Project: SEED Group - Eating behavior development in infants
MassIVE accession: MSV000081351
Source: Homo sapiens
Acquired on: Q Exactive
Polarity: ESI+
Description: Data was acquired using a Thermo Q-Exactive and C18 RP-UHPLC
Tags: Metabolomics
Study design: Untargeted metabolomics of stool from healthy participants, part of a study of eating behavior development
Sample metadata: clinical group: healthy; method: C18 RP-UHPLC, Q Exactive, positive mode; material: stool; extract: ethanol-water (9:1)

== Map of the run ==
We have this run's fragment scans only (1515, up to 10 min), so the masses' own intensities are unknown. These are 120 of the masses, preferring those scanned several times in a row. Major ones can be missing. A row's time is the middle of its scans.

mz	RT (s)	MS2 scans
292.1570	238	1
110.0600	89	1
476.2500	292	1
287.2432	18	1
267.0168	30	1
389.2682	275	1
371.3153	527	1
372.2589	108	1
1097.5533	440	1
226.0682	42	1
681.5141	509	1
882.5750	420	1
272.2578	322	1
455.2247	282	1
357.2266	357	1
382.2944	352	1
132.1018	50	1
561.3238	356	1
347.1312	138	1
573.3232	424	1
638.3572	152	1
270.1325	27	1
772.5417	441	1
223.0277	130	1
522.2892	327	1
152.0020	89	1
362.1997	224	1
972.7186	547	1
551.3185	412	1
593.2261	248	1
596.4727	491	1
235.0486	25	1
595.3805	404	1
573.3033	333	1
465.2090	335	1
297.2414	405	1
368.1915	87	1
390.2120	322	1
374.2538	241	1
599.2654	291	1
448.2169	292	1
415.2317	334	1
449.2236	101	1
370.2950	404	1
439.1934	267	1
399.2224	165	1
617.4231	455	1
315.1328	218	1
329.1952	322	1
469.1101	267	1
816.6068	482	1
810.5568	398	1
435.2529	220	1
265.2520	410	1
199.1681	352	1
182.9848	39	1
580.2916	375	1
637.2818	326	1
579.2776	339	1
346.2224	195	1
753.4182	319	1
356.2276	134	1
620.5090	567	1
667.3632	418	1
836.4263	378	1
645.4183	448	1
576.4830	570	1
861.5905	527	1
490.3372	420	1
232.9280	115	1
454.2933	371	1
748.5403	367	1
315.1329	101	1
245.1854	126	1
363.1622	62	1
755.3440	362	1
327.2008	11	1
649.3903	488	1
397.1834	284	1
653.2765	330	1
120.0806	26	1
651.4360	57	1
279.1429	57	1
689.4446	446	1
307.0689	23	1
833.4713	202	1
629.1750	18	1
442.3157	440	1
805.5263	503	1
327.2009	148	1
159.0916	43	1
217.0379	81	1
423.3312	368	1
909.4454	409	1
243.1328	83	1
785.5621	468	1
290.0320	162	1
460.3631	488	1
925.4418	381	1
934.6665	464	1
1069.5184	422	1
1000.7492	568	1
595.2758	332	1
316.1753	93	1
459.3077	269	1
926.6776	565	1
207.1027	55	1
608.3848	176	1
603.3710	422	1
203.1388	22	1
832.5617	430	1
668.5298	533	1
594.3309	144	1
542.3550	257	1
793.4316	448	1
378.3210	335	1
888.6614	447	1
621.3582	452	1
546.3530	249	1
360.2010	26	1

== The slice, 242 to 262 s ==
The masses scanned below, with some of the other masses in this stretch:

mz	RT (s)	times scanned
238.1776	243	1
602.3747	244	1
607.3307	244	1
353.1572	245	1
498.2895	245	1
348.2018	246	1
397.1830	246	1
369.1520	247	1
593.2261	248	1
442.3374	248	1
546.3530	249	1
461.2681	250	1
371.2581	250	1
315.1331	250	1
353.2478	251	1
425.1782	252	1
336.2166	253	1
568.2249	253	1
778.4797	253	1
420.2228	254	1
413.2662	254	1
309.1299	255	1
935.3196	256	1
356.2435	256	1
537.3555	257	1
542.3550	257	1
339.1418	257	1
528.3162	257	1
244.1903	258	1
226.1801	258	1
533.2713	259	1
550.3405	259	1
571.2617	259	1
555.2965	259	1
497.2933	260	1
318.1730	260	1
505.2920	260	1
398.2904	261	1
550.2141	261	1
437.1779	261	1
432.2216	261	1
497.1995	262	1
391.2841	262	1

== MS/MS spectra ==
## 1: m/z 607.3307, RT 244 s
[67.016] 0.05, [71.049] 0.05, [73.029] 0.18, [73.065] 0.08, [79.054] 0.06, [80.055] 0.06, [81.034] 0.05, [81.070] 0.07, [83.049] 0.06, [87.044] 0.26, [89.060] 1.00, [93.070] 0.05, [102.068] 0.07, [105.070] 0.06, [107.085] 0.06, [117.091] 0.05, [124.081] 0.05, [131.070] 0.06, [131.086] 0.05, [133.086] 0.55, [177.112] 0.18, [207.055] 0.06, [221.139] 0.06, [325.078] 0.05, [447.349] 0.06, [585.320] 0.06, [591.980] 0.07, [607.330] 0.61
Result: Tentative composition C29H51O13+. This scan alone may not settle the call.
Structure candidates for C29H50O13 [M+H]+, most likely first:
- O=Cc1ccc(OCCOCCOCCOCCOCCOCCOCCOCCOCCOCCOCCO)cc1, p=0.15
- none of these, p=0.85

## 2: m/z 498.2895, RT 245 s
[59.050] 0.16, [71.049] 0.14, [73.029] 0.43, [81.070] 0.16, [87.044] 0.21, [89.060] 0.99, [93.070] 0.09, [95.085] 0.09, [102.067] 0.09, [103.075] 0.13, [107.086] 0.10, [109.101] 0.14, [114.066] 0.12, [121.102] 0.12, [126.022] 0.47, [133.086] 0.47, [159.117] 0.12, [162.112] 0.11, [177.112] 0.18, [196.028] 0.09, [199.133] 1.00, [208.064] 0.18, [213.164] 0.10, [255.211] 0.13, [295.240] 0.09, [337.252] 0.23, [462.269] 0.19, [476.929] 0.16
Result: Mass differences fit 2 H2O to 462.269. Tentative composition C26H44NO6S+. This scan alone may not settle the call.

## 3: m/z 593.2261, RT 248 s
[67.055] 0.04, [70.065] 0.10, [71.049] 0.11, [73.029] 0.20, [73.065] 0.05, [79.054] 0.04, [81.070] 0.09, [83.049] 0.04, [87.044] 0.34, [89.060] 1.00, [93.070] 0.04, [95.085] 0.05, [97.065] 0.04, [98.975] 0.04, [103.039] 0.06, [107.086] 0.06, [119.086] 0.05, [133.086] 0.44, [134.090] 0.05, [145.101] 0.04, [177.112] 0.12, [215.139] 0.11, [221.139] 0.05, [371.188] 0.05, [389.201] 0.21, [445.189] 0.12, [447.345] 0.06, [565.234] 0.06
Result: Low-mass fragments fit 89.060 C4H9O2+, 87.044 C4H7O2+, 73.029 C3H5O2+, 71.049 C4H7O+, 70.065 C4H8N+. Often a marker: 89.060 (polyethylene glycol unit); isomers are possible.

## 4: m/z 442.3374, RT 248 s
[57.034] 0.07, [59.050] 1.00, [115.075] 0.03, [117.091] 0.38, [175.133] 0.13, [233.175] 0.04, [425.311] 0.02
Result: Peaks explained: 175.133 C9H19O3+, 117.091 C6H13O2+, 59.050 C3H7O+. [M+NH4]+ of C21H44O8, probably PPG (7), CC(O)COC(C)COC(C)COC(C)COC(C)COC(C)COC(C)CO. Likely class: Organooxygen compounds.
Structure candidates for C21H44O8 [M+NH4]+, most likely first:
- PPG (7), CC(O)COC(C)COC(C)COC(C)COC(C)COC(C)COC(C)CO, p=0.86
- CC(O)COCC(C)OCC(C)OCC(C)OCC(C)OCC(C)OCC(C)O, p=0.03
- none of these, p=0.11

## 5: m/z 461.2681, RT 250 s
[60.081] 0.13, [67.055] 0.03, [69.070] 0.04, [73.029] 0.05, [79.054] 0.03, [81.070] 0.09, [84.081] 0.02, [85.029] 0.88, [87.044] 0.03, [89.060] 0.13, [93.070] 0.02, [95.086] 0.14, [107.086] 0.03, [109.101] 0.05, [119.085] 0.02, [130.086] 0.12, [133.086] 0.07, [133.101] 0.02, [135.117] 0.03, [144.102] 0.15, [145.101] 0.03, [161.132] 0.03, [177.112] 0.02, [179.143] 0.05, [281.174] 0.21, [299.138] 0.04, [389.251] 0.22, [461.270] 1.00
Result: Low-mass fragments fit 144.102 C7H14NO2+, 95.086 C7H11+, 89.060 C4H9O2+, 85.029 C4H5O2+, 60.081 C3H10N+. Often a marker: 85.029 (the acylcarnitine marker); isomers are possible.

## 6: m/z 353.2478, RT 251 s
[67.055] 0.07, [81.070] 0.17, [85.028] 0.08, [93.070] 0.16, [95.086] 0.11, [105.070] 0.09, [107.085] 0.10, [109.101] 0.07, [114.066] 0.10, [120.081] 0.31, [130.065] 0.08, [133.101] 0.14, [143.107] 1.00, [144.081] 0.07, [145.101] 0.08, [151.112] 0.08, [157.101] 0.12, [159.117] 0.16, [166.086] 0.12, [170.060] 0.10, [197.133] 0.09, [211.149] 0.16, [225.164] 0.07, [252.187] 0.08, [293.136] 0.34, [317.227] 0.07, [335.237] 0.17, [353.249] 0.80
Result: Mass differences fit H2O to 335.237. Low-mass fragments fit 159.117 C12H15+, 143.107 C8H15O2+, 120.081 C8H10N+, 93.070 C7H9+, 81.070 C6H9+. Often a marker: 120.081 (phenylalanine immonium); isomers are possible.

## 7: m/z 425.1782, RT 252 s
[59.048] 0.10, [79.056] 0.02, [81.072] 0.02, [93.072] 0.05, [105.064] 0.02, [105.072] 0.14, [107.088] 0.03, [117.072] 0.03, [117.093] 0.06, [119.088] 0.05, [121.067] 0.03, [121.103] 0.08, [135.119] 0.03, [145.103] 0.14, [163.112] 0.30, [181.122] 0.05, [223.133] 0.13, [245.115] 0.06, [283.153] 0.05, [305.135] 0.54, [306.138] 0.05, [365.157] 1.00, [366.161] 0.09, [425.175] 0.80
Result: Mass differences fit C2H4O2 to 365.157. Low-mass fragments fit 163.112 C11H15O+.

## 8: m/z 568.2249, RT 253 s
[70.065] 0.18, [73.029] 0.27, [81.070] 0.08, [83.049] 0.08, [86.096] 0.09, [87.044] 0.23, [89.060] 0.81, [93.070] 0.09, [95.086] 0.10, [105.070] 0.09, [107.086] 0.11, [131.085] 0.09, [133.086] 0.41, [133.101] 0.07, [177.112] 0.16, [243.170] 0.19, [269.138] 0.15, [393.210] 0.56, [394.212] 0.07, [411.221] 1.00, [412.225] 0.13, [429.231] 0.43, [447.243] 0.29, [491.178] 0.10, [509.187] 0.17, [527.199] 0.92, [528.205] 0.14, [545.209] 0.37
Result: Low-mass fragments fit 107.086 C8H11+, 89.060 C4H9O2+, 87.044 C4H7O2+, 73.029 C3H5O2+, 70.065 C4H8N+. Often a marker: 89.060 (polyethylene glycol unit), 70.065 (proline immonium); isomers are possible.

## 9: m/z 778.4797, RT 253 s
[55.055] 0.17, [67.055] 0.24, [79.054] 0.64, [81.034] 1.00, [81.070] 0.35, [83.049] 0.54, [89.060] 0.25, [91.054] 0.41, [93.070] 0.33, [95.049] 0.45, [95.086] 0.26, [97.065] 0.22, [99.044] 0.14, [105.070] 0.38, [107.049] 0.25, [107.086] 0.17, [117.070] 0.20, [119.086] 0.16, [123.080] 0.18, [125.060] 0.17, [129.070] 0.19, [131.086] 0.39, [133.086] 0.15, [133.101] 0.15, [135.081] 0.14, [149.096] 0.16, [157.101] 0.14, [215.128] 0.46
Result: Likely formula C35H68O17 ([M+NH4]+, ion C35H72NO17+). This scan alone may not settle the call.
Structure candidates for C35H68O17 [M+NH4]+, most likely first:
- O=C(O)CCCCCCCC(=O)OCCOCCOCCOCCOCCOCCOCCOCCOCCOCCOCCOCCOCCO (in silico), p=0.17
- none of these, p=0.83

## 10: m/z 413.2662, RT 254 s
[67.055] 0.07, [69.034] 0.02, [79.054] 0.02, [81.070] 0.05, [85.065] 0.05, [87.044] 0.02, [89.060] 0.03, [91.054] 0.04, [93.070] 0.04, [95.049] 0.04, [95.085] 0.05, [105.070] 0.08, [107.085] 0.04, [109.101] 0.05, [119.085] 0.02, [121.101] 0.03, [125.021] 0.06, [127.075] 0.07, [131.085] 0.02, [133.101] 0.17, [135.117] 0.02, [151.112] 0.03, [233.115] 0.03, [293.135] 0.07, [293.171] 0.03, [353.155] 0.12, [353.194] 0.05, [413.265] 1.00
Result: Low-mass fragments fit 127.075 C7H11O2+, 109.101 C8H13+, 105.070 C8H9+, 85.065 C5H9O+, 67.055 C5H7+.

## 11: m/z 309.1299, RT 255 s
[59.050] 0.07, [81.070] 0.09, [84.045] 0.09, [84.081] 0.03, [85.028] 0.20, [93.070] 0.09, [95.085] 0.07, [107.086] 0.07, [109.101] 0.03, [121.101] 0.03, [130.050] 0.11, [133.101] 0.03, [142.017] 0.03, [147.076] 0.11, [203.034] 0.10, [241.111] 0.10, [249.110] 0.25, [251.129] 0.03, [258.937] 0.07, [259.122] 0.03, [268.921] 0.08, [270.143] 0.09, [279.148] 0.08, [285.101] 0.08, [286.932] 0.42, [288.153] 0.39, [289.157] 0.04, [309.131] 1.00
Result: Mass differences fit C2H4O2 to 249.110, C6H10O5 to 147.076. Tentative composition C14H22NaO6+. This scan alone may not settle the call.

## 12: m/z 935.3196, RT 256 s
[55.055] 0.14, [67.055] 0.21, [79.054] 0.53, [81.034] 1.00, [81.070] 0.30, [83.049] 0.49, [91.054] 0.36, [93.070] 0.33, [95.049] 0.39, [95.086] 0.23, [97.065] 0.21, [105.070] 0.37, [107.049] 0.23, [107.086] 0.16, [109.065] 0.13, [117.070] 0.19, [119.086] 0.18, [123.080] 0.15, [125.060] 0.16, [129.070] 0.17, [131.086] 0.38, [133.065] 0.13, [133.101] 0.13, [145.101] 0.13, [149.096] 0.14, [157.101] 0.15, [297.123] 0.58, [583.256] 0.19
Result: Tentative composition C45H51N4O18+. This ion alone may not settle the call.

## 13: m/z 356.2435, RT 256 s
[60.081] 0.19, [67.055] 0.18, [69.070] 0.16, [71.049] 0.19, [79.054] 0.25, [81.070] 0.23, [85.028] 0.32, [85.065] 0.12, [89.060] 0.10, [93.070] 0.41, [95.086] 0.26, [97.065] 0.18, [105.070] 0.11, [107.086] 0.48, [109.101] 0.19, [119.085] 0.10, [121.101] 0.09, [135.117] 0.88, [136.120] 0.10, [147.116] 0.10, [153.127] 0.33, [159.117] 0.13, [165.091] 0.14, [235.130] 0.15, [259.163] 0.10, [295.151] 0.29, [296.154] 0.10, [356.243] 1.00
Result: Likely formula C19H33NO5 ([M+H]+, ion C19H34NO5+).

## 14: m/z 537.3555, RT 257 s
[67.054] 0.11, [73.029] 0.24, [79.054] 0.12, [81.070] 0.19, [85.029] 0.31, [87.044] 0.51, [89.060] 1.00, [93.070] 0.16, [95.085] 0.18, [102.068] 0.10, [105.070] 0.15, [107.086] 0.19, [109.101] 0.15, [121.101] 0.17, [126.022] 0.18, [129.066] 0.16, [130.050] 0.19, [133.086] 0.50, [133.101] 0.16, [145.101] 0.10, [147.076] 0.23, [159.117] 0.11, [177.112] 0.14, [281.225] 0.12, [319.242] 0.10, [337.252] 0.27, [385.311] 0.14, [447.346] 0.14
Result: Tentatively Gln-CA, CC(CCC(=O)NC(CCC(N)=O)C(=O)O)C1CCC2C3C(O)CC4CC(O)CCC4(C)C3CC(O)C12C or a related isomer (C29H48N2O7, [M+H]+). This scan alone may not settle the call.

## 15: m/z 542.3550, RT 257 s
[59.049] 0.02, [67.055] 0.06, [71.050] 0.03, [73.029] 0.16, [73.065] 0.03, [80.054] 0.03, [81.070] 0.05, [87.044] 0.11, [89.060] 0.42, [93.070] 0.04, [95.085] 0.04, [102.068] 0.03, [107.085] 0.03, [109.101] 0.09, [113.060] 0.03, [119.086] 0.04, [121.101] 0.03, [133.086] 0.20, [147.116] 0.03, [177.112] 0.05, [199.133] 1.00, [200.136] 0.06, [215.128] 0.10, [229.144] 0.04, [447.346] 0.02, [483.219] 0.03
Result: Likely formula C25H48O11 ([M+NH4]+, ion C25H52NO11+).

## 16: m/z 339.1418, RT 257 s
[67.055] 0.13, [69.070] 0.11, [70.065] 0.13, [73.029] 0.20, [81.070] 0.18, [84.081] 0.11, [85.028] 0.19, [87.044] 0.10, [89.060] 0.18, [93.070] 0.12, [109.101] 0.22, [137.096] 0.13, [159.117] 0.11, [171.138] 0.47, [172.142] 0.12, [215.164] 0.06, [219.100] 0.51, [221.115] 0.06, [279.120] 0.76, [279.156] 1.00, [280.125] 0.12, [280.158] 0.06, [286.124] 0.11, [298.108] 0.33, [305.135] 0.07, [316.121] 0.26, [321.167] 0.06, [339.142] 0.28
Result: Low-mass fragments fit 171.138 C10H19O2+, 109.101 C8H13+, 85.028 C4H5O2+, 81.070 C6H9+, 73.029 C3H5O2+.

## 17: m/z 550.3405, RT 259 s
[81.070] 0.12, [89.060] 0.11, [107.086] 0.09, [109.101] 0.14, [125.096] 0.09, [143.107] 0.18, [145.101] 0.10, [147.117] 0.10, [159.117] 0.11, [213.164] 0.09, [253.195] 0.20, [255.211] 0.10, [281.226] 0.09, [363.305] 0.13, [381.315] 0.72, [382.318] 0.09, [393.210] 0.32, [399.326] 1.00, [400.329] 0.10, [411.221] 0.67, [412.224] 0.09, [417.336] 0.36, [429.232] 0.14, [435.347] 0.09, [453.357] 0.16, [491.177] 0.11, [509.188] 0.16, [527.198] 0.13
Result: Composition C27H52NO8S+; not identified further. This scan alone may not settle the call.

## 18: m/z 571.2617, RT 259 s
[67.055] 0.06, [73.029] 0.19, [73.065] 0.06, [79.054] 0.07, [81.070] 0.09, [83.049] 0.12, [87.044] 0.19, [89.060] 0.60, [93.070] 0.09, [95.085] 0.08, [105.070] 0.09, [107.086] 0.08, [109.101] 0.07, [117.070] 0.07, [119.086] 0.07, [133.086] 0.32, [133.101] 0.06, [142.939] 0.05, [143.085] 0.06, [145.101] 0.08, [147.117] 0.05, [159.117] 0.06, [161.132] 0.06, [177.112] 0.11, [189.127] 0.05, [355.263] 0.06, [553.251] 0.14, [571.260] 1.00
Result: Mass differences fit H2O to 553.251. Low-mass fragments fit 93.070 C7H9+, 89.060 C4H9O2+, 87.044 C4H7O2+, 83.049 C5H7O+, 73.029 C3H5O2+. Often a marker: 89.060 (polyethylene glycol unit); isomers are possible. Candidate ion formulas, none certain: C28H40N2NaO9+ 0.17; C25H39N4O11+ 0.15.

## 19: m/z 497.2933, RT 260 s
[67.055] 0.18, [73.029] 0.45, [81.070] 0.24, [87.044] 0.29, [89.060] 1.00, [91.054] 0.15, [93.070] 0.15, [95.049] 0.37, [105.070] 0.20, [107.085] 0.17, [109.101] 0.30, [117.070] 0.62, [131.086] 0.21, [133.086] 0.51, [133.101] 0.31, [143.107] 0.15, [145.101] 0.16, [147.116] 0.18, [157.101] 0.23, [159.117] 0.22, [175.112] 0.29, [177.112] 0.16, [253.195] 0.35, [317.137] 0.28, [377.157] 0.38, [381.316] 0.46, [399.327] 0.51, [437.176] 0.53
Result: Composition C27H45O6S+; not identified further. Likely class: Steroids and steroid derivatives. This scan alone may not settle the call.

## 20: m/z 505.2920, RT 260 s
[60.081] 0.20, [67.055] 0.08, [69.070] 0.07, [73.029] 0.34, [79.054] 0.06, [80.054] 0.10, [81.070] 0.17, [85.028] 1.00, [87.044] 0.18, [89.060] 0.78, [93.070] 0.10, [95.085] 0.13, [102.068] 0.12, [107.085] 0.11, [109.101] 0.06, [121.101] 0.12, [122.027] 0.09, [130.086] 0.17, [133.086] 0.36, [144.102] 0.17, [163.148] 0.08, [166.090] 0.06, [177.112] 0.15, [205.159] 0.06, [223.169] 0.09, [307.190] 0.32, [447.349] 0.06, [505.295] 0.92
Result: Tentative composition C30H42NaO5+. This ion alone may not settle the call.

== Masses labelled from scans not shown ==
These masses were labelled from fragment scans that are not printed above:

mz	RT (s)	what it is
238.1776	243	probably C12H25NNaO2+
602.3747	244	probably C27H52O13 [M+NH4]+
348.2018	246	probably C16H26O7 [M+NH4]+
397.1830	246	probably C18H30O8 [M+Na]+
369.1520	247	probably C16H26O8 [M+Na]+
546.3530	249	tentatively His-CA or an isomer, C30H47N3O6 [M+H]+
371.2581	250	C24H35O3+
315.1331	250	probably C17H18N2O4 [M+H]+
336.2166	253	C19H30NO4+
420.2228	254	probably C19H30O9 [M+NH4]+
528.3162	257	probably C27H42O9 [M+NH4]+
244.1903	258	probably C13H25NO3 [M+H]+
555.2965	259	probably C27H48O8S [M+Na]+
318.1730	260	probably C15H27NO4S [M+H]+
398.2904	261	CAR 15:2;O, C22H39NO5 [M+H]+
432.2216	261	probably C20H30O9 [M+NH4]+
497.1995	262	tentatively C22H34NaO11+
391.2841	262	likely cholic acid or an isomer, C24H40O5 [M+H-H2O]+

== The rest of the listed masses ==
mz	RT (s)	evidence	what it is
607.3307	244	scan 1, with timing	tentatively C29H51O13+, though it may just be [M+Na]+ of the molecule that gives 602.3747 (C27H52O13)
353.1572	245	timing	probably [M+Na]+ of the molecule that gives 348.2018 (C16H26O7)
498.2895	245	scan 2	tentatively C26H44NO6S+
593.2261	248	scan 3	no label
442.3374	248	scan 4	likely PPG (7), C21H44O8 [M+NH4]+, usually a lab contaminant
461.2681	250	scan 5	no label
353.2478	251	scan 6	no label
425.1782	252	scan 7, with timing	probably [M+Na]+ of the molecule that gives 420.2228 (C19H30O9)
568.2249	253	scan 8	no label
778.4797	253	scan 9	probably C35H68O17 [M+NH4]+
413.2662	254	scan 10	no label
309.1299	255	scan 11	tentatively C14H22NaO6+
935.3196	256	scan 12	tentatively C45H51N4O18+
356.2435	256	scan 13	probably C19H33NO5 [M+H]+
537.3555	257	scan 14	tentatively Gln-CA or an isomer, C29H48N2O7 [M+H]+
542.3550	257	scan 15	probably C25H48O11 [M+NH4]+
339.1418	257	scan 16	no label
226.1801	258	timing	probably [M+H-H2O]+ of the molecule that gives 244.1903 (C13H25NO3)
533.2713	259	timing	probably [M+Na]+ of the molecule that gives 528.3162 (C27H42O9)
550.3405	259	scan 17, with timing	probably [M+NH4]+ of the molecule that gives 555.2965 (C27H48O8S)
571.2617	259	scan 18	no label
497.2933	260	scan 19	probably C27H45O6S+
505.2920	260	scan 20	tentatively C30H42NaO5+
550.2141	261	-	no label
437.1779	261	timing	probably [M+Na]+ of the molecule that gives 432.2216 (C20H30O9)

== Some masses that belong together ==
- At 246 s, 2 masses probably come from one molecule, C16H26O7: 348.2018 [M+NH4]+ and 353.1572 [M+Na]+.
- At 254 s, 2 masses probably come from one molecule, C19H30O9: 420.2228 [M+NH4]+ and 425.1782 [M+Na]+.
- At 257 s, 2 masses probably come from one molecule, C27H42O9: 528.3162 [M+NH4]+ and 533.2713 [M+Na]+.
- At 258 s, 2 masses probably come from one molecule, C13H25NO3: 244.1903 [M+H]+ and 226.1801 [M+H-H2O]+.
- At 259 s, 2 masses probably come from one molecule, C27H48O8S: 555.2965 [M+Na]+ and 550.3405 [M+NH4]+.
- At 261 s, 2 masses probably come from one molecule, C20H30O9: 432.2216 [M+NH4]+ and 437.1779 [M+Na]+.